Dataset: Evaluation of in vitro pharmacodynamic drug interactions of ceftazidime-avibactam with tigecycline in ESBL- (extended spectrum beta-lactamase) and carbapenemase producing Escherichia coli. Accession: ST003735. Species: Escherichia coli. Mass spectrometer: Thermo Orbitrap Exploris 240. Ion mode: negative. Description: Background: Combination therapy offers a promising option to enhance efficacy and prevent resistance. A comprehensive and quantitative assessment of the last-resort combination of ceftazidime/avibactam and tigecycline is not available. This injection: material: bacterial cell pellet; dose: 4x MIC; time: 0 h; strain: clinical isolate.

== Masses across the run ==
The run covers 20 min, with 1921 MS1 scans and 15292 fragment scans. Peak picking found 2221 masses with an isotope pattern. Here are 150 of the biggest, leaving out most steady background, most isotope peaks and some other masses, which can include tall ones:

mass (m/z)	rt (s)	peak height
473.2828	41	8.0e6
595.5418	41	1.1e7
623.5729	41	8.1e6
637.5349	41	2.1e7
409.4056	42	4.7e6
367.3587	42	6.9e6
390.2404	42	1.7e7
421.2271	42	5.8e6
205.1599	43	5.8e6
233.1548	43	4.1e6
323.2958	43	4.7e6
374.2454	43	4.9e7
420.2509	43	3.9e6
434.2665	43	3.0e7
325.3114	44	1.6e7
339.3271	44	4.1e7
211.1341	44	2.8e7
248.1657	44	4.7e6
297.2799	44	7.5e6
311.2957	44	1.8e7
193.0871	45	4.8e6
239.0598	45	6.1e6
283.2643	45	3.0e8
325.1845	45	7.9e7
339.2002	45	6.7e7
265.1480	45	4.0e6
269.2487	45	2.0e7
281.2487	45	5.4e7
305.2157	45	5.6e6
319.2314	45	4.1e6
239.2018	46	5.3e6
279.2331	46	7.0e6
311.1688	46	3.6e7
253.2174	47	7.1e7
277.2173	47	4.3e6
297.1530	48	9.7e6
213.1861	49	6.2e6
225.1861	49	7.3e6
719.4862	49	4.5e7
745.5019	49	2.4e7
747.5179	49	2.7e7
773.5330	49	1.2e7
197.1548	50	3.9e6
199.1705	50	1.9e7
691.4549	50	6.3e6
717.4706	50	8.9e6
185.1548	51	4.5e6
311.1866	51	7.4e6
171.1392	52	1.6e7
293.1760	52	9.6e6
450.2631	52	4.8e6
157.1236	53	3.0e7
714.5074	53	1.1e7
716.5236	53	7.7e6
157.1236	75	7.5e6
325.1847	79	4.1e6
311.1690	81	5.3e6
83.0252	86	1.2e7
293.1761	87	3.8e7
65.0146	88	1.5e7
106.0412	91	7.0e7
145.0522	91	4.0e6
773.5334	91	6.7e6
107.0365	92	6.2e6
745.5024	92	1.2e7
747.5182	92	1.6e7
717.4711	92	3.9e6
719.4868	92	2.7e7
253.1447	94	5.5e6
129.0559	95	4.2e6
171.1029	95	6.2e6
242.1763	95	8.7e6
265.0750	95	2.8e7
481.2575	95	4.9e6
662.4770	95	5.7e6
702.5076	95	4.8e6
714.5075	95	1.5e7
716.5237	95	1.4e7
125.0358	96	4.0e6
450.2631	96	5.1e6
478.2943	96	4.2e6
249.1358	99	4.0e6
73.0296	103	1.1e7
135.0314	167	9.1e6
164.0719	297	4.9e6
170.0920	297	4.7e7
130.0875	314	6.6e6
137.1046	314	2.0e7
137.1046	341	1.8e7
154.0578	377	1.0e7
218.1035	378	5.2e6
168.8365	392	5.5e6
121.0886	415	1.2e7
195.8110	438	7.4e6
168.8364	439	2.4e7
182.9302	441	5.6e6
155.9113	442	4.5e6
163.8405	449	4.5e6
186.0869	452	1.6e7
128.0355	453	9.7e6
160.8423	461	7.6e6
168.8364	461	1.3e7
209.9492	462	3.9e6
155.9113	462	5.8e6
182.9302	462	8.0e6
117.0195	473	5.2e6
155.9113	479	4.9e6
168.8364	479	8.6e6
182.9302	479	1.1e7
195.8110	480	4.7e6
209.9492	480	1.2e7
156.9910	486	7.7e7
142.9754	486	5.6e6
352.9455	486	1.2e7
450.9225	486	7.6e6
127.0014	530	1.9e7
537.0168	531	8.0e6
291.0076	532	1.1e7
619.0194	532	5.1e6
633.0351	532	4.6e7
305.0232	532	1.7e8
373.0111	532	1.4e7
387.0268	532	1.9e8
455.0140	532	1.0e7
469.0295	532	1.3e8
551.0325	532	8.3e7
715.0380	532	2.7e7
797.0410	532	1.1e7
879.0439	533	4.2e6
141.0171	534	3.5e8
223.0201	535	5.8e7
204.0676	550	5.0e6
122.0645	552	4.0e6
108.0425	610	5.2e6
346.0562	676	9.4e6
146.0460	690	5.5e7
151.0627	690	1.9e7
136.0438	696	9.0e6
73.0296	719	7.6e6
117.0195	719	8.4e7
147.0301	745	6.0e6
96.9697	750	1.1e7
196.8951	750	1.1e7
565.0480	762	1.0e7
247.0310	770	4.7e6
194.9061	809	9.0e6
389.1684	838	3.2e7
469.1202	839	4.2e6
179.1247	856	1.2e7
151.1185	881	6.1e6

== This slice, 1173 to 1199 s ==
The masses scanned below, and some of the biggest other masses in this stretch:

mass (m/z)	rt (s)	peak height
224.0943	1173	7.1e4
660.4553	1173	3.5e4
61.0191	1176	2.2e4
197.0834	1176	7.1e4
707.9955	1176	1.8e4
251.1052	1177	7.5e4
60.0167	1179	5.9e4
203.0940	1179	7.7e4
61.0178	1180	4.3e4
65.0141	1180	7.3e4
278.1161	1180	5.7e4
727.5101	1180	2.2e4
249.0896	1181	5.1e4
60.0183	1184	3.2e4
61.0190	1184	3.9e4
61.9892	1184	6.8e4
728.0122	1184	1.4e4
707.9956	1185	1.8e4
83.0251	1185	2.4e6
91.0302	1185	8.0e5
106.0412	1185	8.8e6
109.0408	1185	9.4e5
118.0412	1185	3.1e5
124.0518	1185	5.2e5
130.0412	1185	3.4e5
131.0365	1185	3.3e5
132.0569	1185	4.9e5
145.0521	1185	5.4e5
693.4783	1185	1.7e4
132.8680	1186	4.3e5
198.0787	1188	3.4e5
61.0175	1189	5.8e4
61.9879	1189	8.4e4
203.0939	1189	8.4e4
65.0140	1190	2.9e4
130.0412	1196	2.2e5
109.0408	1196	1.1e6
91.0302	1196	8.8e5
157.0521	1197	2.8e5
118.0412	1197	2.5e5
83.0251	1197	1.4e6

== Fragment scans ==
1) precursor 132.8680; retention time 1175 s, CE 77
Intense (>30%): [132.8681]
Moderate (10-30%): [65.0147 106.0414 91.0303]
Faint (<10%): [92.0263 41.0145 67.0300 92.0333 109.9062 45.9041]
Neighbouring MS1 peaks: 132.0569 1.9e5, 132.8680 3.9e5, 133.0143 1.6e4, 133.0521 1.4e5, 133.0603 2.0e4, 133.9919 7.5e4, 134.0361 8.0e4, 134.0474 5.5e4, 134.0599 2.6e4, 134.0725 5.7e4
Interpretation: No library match. Formula: undetermined.

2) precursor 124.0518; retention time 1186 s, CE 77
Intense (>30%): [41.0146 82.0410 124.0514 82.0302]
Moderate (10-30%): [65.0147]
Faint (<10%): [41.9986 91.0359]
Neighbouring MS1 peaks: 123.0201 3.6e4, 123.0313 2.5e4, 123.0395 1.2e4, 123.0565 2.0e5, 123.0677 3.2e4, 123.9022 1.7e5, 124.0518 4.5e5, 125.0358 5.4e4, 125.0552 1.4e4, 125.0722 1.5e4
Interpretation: Composition C5H6N3O-; not identified further.
Fragment ions: 124.0514 C5H6N3O- (precursor) | 82.0410 C3H4N3- loss of C2H2O | 82.0302 C4H4NO- loss of CH2N2 | 65.0147 C3HN2- loss of C2H5NO | 41.9986 CNO- loss of C4H6N2

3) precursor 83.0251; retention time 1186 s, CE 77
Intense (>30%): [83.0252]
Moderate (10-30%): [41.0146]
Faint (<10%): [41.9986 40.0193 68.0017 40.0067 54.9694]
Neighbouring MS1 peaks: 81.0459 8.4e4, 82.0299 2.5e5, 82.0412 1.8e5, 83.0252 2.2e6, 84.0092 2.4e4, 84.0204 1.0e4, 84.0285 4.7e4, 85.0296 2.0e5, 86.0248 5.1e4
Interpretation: C3H3N2O-; most likely C3H4N2O as [M-H]-. No structure assigned.
Fragment ions: 83.0252 C3H3N2O- (precursor) | 68.0017 C2N2O-• | 41.9986 CNO- loss of C2H3N | 40.0193 C2H2N- loss of HNCO
Candidates for C3H4N2O [M-H]-, with the chance of each: N-cyanoacetamide, CC(=O)NC#N 0.31 | other 0.69

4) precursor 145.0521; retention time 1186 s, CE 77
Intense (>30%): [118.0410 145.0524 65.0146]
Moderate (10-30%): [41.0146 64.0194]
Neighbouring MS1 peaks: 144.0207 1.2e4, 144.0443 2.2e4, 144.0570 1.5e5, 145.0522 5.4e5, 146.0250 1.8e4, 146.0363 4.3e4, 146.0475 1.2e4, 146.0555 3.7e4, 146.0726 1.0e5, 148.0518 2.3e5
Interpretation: C7H5N4-; most likely C7H6N4 as [M-H]-. No structure assigned.
Fragment ions: 145.0524 C7H5N4- (precursor) | 118.0410 C6H4N3- loss of HCN | 65.0146 C3HN2- loss of C4H4N2 | 64.0194 C4H2N- loss of C3H3N3

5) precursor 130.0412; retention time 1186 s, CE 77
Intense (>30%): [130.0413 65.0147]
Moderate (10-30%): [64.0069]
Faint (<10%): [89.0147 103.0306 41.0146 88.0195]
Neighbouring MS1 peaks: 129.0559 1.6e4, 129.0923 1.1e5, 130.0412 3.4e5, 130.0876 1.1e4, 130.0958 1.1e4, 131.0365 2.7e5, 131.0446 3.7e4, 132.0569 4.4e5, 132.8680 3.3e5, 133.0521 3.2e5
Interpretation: Composition C7H4N3-; not identified further.
Fragment ions: 130.0413 C7H4N3- (precursor) | 65.0147 C3HN2- loss of C4H3N | 64.0069 C3N2-•

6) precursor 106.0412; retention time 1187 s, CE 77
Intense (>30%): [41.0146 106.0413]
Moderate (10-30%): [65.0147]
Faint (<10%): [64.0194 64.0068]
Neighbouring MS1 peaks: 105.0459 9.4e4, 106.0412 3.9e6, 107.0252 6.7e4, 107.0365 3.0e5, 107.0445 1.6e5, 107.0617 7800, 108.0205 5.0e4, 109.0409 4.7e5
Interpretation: Composition C5H4N3-; not identified further.
Fragment ions: 106.0413 C5H4N3- (precursor) | 65.0147 C3HN2- loss of C2H3N | 64.0194 C4H2N- loss of CH2N2

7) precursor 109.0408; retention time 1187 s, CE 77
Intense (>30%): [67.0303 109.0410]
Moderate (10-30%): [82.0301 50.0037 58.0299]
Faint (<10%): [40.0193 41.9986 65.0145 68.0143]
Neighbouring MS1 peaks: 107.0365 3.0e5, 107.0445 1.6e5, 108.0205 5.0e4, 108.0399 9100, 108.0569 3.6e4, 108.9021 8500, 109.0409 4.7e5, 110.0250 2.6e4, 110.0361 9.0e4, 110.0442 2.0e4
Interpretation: C5H5N2O-; most likely C5H6N2O as [M-H]-. No structure assigned.
Fragment ions: 109.0410 C5H5N2O- (precursor) | 82.0301 C4H4NO- loss of HCN | 68.0143 C3H2NO- loss of C2H3N | 67.0303 C3H3N2- loss of C2H2O | 65.0145 C3HN2- loss of C2H4O | 50.0037 C3N- loss of C2H5NO | 41.9986 CNO- loss of C4H5N | 40.0193 C2H2N- loss of C3H3NO
Candidates for C5H6N2O [M-H]-, with the chance of each: N-[(Z)-2-cyanoethenyl]acetamide, CC(=O)NC=CC#N 0.30 | N-(1-cyanoethenyl)acetamide, C=C(C#N)NC(C)=O 0.08 | other 0.62

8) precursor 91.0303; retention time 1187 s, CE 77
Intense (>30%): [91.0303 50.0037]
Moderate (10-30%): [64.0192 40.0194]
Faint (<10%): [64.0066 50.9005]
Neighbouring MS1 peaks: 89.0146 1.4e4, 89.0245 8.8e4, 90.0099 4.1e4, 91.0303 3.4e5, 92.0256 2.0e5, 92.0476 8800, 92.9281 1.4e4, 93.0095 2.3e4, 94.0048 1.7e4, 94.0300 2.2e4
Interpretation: Composition C5H3N2-; not identified further.
Fragment ions: 91.0303 C5H3N2- (precursor) | 64.0192 C4H2N- loss of HCN | 64.0066 C3N2-• | 50.0037 C3N- loss of C2H3N

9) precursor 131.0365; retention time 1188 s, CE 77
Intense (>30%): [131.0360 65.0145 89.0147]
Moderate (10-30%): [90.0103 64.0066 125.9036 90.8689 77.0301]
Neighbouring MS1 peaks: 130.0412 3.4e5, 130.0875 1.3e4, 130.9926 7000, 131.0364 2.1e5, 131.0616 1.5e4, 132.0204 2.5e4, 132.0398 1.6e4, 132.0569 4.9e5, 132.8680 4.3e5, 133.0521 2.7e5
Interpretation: Composition C6H3N4-; not identified further. Class: Organonitrogen compounds.
Fragment ions: 131.0360 C6H3N4- (precursor) | 90.0103 C4N3- loss of C2H3N | 65.0145 C3HN2- loss of C3H2N2 | 64.0066 C3N2-•

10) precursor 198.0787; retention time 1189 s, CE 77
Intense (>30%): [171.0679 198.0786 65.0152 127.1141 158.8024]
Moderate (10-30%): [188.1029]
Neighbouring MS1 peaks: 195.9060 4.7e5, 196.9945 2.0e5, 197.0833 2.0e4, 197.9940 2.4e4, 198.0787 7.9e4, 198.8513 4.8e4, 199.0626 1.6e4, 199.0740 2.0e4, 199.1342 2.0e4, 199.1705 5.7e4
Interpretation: Composition C10H8N5-; not identified further.
Fragment ions: 198.0786 C10H8N5- (precursor) | 171.0679 C9H7N4- loss of HCN | 65.0152 C3HN2-
Candidates for C10H9N5 [M-H]-, with the chance of each: N-(1H-imidazol-2-yl)-3H-benzimidazol-5-amine, c1c[nH]c(Nc2ccc3nc[nH]c3c2)n1 0.10 | other 0.90

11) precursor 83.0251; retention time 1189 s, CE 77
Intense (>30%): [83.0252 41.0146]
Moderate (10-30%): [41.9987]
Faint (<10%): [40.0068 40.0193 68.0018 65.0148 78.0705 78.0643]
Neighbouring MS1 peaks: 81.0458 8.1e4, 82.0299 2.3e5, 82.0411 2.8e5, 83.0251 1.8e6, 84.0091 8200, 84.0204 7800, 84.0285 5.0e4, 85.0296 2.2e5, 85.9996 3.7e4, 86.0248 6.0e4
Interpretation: C3H3N2O-; most likely C3H4N2O as [M-H]-. No structure assigned.
Fragment ions: 83.0252 C3H3N2O- (precursor) | 68.0018 C2N2O-• | 65.0148 C3HN2- loss of H2O | 41.9987 CNO- loss of C2H3N | 40.0193 C2H2N- loss of HNCO
Candidates for C3H4N2O [M-H]-, with the chance of each: N-cyanoacetamide, CC(=O)NC#N 0.31 | other 0.69

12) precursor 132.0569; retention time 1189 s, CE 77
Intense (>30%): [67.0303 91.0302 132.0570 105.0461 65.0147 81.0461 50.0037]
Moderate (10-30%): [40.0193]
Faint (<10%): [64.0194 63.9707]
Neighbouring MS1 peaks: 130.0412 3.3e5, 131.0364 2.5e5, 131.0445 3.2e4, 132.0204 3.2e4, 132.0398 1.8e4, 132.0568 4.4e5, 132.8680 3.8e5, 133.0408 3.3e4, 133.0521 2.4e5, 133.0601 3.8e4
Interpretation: Composition C7H6N3-; not identified further.
Fragment ions: 132.0570 C7H6N3- (precursor) | 105.0461 C6H5N2- loss of HCN | 91.0302 C5H3N2- loss of C2H3N | 67.0303 C3H3N2- loss of C4H3N | 65.0147 C3HN2- loss of C4H5N | 64.0194 C4H2N- loss of C3H4N2 | 50.0037 C3N- loss of C4H6N2 | 40.0193 C2H2N- loss of C5H4N2

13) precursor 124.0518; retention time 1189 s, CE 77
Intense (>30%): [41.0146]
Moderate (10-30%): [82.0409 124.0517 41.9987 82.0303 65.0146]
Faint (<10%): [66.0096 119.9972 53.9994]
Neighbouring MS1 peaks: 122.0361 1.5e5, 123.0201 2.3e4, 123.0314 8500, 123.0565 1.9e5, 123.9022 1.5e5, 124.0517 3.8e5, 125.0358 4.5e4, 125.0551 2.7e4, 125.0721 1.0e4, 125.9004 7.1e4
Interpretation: C5H6N3O-; most likely C5H7N3O as [M-H]-. No structure assigned.
Fragment ions: 124.0517 C5H6N3O- (precursor) | 82.0409 C3H4N3- loss of C2H2O | 82.0303 C4H4NO- loss of CH2N2 | 65.0146 C3HN2- loss of C2H5NO | 53.9994 C2NO- loss of C3H6N2 | 41.9987 CNO- loss of C4H6N2
Candidates for C5H7N3O [M-H]-, with the chance of each: CC1=NC(=N)NC(=O)C1 (in silico) 0.06 | 6-amino-2-imino-3H-pyridin-4-ol, N=C1CC(O)=CC(N)=N1 0.04 | other 0.90

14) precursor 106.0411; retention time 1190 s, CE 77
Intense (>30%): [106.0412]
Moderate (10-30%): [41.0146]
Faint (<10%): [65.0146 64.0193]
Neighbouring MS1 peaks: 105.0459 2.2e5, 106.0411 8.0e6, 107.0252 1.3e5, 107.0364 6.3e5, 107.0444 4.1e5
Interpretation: C5H4N3-; most likely C5H5N3 as [M-H]-. No structure assigned.
Fragment ions: 106.0412 C5H4N3- (precursor) | 65.0146 C3HN2- loss of C2H3N | 64.0193 C4H2N- loss of CH2N2
Candidates for C5H5N3 [M-H]-, with the chance of each: 5-ethynyl-1H-imidazol-2-amine, C#Cc1cnc(N)[nH]1 0.10 | CC(CC#N)=NC#N (in silico) 0.04 | other 0.86

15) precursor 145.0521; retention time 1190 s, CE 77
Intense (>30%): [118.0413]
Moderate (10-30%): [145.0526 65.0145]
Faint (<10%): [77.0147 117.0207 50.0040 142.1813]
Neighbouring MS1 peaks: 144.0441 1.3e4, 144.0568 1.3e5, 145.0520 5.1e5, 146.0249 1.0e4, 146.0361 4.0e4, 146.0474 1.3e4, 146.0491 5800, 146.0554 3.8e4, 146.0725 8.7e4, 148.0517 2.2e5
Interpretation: C7H5N4-; most likely C7H6N4 as [M-H]-. No structure assigned.
Fragment ions: 145.0526 C7H5N4- (precursor) | 118.0413 C6H4N3- loss of HCN | 77.0147 C4HN2- loss of C3H4N2 | 65.0145 C3HN2- loss of C4H4N2 | 50.0040 C3N- loss of C4H5N3

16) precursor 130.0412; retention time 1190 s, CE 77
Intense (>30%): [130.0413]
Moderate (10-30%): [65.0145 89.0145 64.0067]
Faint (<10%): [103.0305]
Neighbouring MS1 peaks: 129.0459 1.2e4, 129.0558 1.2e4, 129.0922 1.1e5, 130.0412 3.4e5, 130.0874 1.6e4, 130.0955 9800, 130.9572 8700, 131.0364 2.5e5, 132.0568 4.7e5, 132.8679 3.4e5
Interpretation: C7H4N3-; most likely C7H5N3 as [M-H]-. No structure assigned.
Fragment ions: 130.0413 C7H4N3- (precursor) | 65.0145 C3HN2- loss of C4H3N | 64.0067 C3N2-•
Candidates for C7H5N3 [M-H]-, with the chance of each: (4-iminocyclohexa-2,5-dien-1-ylidene)cyanamide, N#CN=C1C=CC(=N)C=C1 0.05 | 2-methylprop-1-ene-1,1,3-tricarbonitrile, CC(CC#N)=C(C#N)C#N 0.05 | Cc1[nH]c(C#N)cc1C#N (in silico) 0.04 | other 0.86

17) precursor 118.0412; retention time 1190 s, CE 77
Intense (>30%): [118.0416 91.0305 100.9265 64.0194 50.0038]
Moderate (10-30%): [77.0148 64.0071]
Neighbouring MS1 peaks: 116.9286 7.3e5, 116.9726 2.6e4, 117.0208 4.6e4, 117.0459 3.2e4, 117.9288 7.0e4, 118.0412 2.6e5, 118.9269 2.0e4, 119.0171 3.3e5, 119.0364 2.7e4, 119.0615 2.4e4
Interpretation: C6H4N3-; most likely C6H5N3 as [M-H]-. No structure assigned.
Fragment ions: 118.0416 C6H4N3- (precursor) | 91.0305 C5H3N2- loss of HCN | 77.0148 C4HN2- loss of C2H3N | 64.0194 C4H2N- loss of C2H2N2 | 64.0071 C3N2-• | 50.0038 C3N- loss of C3H4N2
Candidates for C6H5N3 [M-H]-, with the chance of each: 5H-pyrrolo[2,3-b]pyrazine, c1cnc2[nH]ccc2n1 0.07 | propane-1,1,3-tricarbonitrile, N#CCCC(C#N)C#N 0.05 | Pyrazolopyrimidine, c1cnc2ccnn2c1 0.03 | other 0.85

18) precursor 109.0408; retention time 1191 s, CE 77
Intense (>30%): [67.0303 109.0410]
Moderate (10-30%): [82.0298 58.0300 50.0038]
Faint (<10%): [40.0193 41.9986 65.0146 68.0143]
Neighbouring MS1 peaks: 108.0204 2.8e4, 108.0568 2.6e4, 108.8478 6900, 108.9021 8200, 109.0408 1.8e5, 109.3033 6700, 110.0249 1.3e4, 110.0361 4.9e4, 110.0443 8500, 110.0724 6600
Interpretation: C5H5N2O-; most likely C5H6N2O as [M-H]-. No structure assigned.
Fragment ions: 109.0410 C5H5N2O- (precursor) | 82.0298 C4H4NO- loss of HCN | 68.0143 C3H2NO- loss of C2H3N | 67.0303 C3H3N2- loss of C2H2O | 65.0146 C3HN2- loss of C2H4O | 50.0038 C3N- loss of C2H5NO | 41.9986 CNO- loss of C4H5N | 40.0193 C2H2N- loss of C3H3NO
Candidates for C5H6N2O [M-H]-, with the chance of each: N-[(Z)-2-cyanoethenyl]acetamide, CC(=O)NC=CC#N 0.30 | N-(1-cyanoethenyl)acetamide, C=C(C#N)NC(C)=O 0.08 | other 0.62

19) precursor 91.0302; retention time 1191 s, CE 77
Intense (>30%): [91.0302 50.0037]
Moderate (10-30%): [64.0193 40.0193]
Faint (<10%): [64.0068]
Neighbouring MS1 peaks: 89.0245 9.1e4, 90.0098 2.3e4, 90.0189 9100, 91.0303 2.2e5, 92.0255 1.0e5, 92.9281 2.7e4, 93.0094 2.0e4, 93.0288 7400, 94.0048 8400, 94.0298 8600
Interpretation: Composition C5H3N2-; not identified further.
Fragment ions: 91.0302 C5H3N2- (precursor) | 64.0193 C4H2N- loss of HCN | 64.0068 C3N2-• | 50.0037 C3N- loss of C2H3N

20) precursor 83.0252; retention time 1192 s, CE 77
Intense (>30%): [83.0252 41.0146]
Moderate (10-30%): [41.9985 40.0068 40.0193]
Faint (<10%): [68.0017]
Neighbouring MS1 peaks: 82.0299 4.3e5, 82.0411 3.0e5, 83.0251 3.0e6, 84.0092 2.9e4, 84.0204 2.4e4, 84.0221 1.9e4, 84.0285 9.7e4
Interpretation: Composition C3H3N2O-; not identified further.
Fragment ions: 83.0252 C3H3N2O- (precursor) | 68.0017 C2N2O-• | 41.9985 CNO- loss of C2H3N | 40.0193 C2H2N- loss of HNCO

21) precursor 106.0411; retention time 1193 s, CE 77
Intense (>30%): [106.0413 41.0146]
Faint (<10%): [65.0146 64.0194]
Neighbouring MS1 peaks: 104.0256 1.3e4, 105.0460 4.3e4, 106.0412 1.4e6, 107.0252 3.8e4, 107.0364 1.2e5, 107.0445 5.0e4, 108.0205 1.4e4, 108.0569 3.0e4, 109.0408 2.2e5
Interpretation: C5H4N3-; most likely C5H5N3 as [M-H]-. No structure assigned.
Fragment ions: 106.0413 C5H4N3- (precursor) | 65.0146 C3HN2- loss of C2H3N | 64.0194 C4H2N- loss of CH2N2
Candidates for C5H5N3 [M-H]-, with the chance of each: 5-ethynyl-1H-imidazol-2-amine, C#Cc1cnc(N)[nH]1 0.10 | CC(CC#N)=NC#N (in silico) 0.04 | other 0.86

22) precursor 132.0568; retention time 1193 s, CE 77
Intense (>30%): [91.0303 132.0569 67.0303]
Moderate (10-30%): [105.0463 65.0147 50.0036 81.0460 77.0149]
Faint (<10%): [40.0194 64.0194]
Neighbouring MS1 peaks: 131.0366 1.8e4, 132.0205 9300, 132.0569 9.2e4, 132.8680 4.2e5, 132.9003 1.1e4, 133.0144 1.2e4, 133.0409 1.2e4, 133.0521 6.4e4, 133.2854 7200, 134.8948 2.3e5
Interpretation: Composition C7H6N3-; not identified further.
Fragment ions: 132.0569 C7H6N3- (precursor) | 105.0463 C6H5N2- loss of HCN | 91.0303 C5H3N2- loss of C2H3N | 77.0149 C4HN2- loss of C3H5N | 67.0303 C3H3N2- loss of C4H3N | 65.0147 C3HN2- loss of C4H5N | 64.0194 C4H2N- loss of C3H4N2 | 50.0036 C3N- loss of C4H6N2 | 40.0194 C2H2N- loss of C5H4N2

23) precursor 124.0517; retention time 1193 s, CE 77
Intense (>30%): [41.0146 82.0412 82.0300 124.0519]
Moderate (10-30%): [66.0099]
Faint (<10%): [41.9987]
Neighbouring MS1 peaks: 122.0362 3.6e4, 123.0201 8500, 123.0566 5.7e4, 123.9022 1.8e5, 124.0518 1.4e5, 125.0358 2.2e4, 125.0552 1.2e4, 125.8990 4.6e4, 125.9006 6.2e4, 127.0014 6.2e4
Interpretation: Composition C5H6N3O-; not identified further.
Fragment ions: 124.0519 C5H6N3O- (precursor) | 82.0412 C3H4N3- loss of C2H2O | 82.0300 C4H4NO- loss of CH2N2 | 41.9987 CNO- loss of C4H6N2

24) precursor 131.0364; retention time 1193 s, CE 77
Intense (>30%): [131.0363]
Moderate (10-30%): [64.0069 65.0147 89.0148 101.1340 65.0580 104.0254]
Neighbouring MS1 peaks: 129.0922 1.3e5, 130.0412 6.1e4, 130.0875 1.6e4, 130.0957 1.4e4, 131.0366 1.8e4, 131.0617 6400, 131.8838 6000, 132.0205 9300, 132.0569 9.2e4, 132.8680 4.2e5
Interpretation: Composition C6H3N4-; not identified further.
Fragment ions: 131.0363 C6H3N4- (precursor) | 65.0147 C3HN2- loss of C3H2N2 | 64.0069 C3N2-•

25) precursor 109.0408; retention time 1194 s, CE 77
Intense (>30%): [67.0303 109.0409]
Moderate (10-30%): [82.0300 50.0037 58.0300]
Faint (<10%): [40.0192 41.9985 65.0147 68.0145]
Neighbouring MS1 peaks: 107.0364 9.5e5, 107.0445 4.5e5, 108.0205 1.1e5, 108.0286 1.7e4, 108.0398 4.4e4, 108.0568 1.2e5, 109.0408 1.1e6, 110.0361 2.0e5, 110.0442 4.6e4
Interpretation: C5H5N2O-; most likely C5H6N2O as [M-H]-. No structure assigned.
Fragment ions: 109.0409 C5H5N2O- (precursor) | 82.0300 C4H4NO- loss of HCN | 68.0145 C3H2NO- loss of C2H3N | 67.0303 C3H3N2- loss of C2H2O | 65.0147 C3HN2- loss of C2H4O | 50.0037 C3N- loss of C2H5NO | 41.9985 CNO- loss of C4H5N | 40.0192 C2H2N- loss of C3H3NO
Candidates for C5H6N2O [M-H]-, with the chance of each: N-[(Z)-2-cyanoethenyl]acetamide, CC(=O)NC=CC#N 0.30 | N-(1-cyanoethenyl)acetamide, C=C(C#N)NC(C)=O 0.08 | other 0.62

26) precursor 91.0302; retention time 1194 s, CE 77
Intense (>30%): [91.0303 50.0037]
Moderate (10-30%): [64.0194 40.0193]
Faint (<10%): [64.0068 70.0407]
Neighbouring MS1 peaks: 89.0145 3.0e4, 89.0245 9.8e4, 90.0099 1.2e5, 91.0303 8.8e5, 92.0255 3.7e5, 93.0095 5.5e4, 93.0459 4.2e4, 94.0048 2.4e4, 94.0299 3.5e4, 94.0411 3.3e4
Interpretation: Composition C5H3N2-; not identified further.
Fragment ions: 91.0303 C5H3N2- (precursor) | 64.0194 C4H2N- loss of HCN | 64.0068 C3N2-• | 50.0037 C3N- loss of C2H3N

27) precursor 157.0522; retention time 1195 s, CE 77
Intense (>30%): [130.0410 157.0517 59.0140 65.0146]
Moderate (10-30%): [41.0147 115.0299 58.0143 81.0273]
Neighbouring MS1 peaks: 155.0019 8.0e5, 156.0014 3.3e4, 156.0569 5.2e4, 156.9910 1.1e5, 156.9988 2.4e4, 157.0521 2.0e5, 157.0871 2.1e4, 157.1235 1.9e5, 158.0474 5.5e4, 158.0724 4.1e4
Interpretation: C8H5N4-; most likely C8H6N4 as [M-H]-. No structure assigned.
Fragment ions: 157.0517 C8H5N4- (precursor) | 130.0410 C7H4N3- loss of HCN | 65.0146 C3HN2- loss of C5H4N2
Candidates for C8H6N4 [M-H]-, with the chance of each: [3-(cyanoamino)phenyl]cyanamide, N#CNc1cccc(NC#N)c1 0.06 | [2-(cyanoamino)phenyl]cyanamide, N#CNc1ccccc1NC#N 0.06 | quinoxaline-2,3-diimine, N=C1N=c2ccccc2=NC1=N 0.05 | [4-(cyanoamino)phenyl]cyanamide, N#CNc1ccc(NC#N)cc1 0.04 | other 0.79

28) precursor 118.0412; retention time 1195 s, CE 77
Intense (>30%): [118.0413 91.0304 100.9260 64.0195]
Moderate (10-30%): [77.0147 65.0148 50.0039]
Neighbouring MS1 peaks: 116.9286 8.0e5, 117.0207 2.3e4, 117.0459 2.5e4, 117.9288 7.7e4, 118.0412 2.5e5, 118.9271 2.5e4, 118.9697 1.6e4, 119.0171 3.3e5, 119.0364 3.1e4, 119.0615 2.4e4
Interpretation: C6H4N3-; most likely C6H5N3 as [M-H]-. No structure assigned.
Fragment ions: 118.0413 C6H4N3- (precursor) | 91.0304 C5H3N2- loss of HCN | 77.0147 C4HN2- loss of C2H3N | 65.0148 C3HN2- loss of C3H3N | 64.0195 C4H2N- loss of C2H2N2 | 50.0039 C3N- loss of C3H4N2
Candidates for C6H5N3 [M-H]-, with the chance of each: 5H-pyrrolo[2,3-b]pyrazine, c1cnc2[nH]ccc2n1 0.07 | propane-1,1,3-tricarbonitrile, N#CCCC(C#N)C#N 0.05 | Pyrazolopyrimidine, c1cnc2ccnn2c1 0.03 | other 0.85

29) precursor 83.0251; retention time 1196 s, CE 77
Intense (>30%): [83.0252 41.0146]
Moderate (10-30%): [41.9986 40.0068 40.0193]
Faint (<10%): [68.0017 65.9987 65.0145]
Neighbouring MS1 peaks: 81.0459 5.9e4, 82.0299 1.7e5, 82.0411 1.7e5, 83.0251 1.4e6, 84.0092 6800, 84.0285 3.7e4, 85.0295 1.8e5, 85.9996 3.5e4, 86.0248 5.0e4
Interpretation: Composition C3H3N2O-; not identified further.
Fragment ions: 83.0252 C3H3N2O- (precursor) | 68.0017 C2N2O-• | 65.9987 C3NO- loss of NH3 | 65.0145 C3HN2- loss of H2O | 41.9986 CNO- loss of C2H3N | 40.0193 C2H2N- loss of HNCO

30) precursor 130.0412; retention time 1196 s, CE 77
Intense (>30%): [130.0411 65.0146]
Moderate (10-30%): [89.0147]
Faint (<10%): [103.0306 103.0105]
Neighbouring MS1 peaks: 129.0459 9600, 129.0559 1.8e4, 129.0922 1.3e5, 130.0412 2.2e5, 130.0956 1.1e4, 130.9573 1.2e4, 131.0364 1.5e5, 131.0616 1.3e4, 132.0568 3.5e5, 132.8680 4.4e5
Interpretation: C7H4N3-; most likely C7H5N3 as [M-H]-. No structure assigned.
Fragment ions: 130.0411 C7H4N3- (precursor) | 65.0146 C3HN2- loss of C4H3N
Candidates for C7H5N3 [M-H]-, with the chance of each: 2-methylprop-1-ene-1,1,3-tricarbonitrile, CC(CC#N)=C(C#N)C#N 0.15 | 2-(1,3-dihydropyrrol-2-ylidene)propanedinitrile, N#CC(C#N)=C1CC=CN1 0.04 | Cc1[nH]c(C#N)cc1C#N (in silico) 0.03 | (4-iminocyclohexa-2,5-dien-1-ylidene)cyanamide, N#CN=C1C=CC(=N)C=C1 0.03 | other 0.75

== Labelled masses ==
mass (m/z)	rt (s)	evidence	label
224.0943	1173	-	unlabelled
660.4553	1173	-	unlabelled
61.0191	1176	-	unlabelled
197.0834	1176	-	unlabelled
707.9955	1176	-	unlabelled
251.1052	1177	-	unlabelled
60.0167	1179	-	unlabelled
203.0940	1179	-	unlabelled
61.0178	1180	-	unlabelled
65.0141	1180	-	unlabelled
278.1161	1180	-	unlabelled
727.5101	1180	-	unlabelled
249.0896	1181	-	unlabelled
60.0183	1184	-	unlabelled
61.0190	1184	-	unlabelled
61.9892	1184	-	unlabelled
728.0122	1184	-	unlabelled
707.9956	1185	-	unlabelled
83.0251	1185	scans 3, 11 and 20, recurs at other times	probably C3H4N2O [M-H]- (perhaps background, or a peak's tail)
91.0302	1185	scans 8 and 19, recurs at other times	C5H3N2- (perhaps background, or a peak's tail)
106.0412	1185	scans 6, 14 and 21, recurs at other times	probably C5H5N3 [M-H]- (perhaps background, or a peak's tail)
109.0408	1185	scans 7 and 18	probably C5H6N2O [M-H]-
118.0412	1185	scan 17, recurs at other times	probably C6H5N3 [M-H]- (perhaps background, or a peak's tail)
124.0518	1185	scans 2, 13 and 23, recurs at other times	probably C5H7N3O [M-H]- (perhaps background, or a peak's tail)
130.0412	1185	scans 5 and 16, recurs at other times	probably C7H5N3 [M-H]- (perhaps background, or a peak's tail)
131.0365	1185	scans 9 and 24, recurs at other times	C6H3N4- (perhaps background, or a peak's tail)
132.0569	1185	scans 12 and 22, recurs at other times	C7H6N3- (perhaps background, or a peak's tail)
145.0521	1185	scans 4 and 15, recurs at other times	probably C7H6N4 [M-H]- (perhaps background, or a peak's tail)
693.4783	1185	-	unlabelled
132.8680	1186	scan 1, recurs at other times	unlabelled (perhaps background, or a peak's tail)
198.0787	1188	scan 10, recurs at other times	C10H8N5- (perhaps background, or a peak's tail)
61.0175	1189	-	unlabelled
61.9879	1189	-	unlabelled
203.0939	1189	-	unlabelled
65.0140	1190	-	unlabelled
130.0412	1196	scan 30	probably C7H5N3 [M-H]-
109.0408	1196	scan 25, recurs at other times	probably C5H6N2O [M-H]- (perhaps background, or a peak's tail)
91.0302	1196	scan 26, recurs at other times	C5H3N2- (perhaps background, or a peak's tail)
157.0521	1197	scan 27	probably C8H6N4 [M-H]-
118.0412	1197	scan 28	probably C6H5N3 [M-H]-
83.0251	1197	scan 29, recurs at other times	C3H3N2O- (perhaps background, or a peak's tail)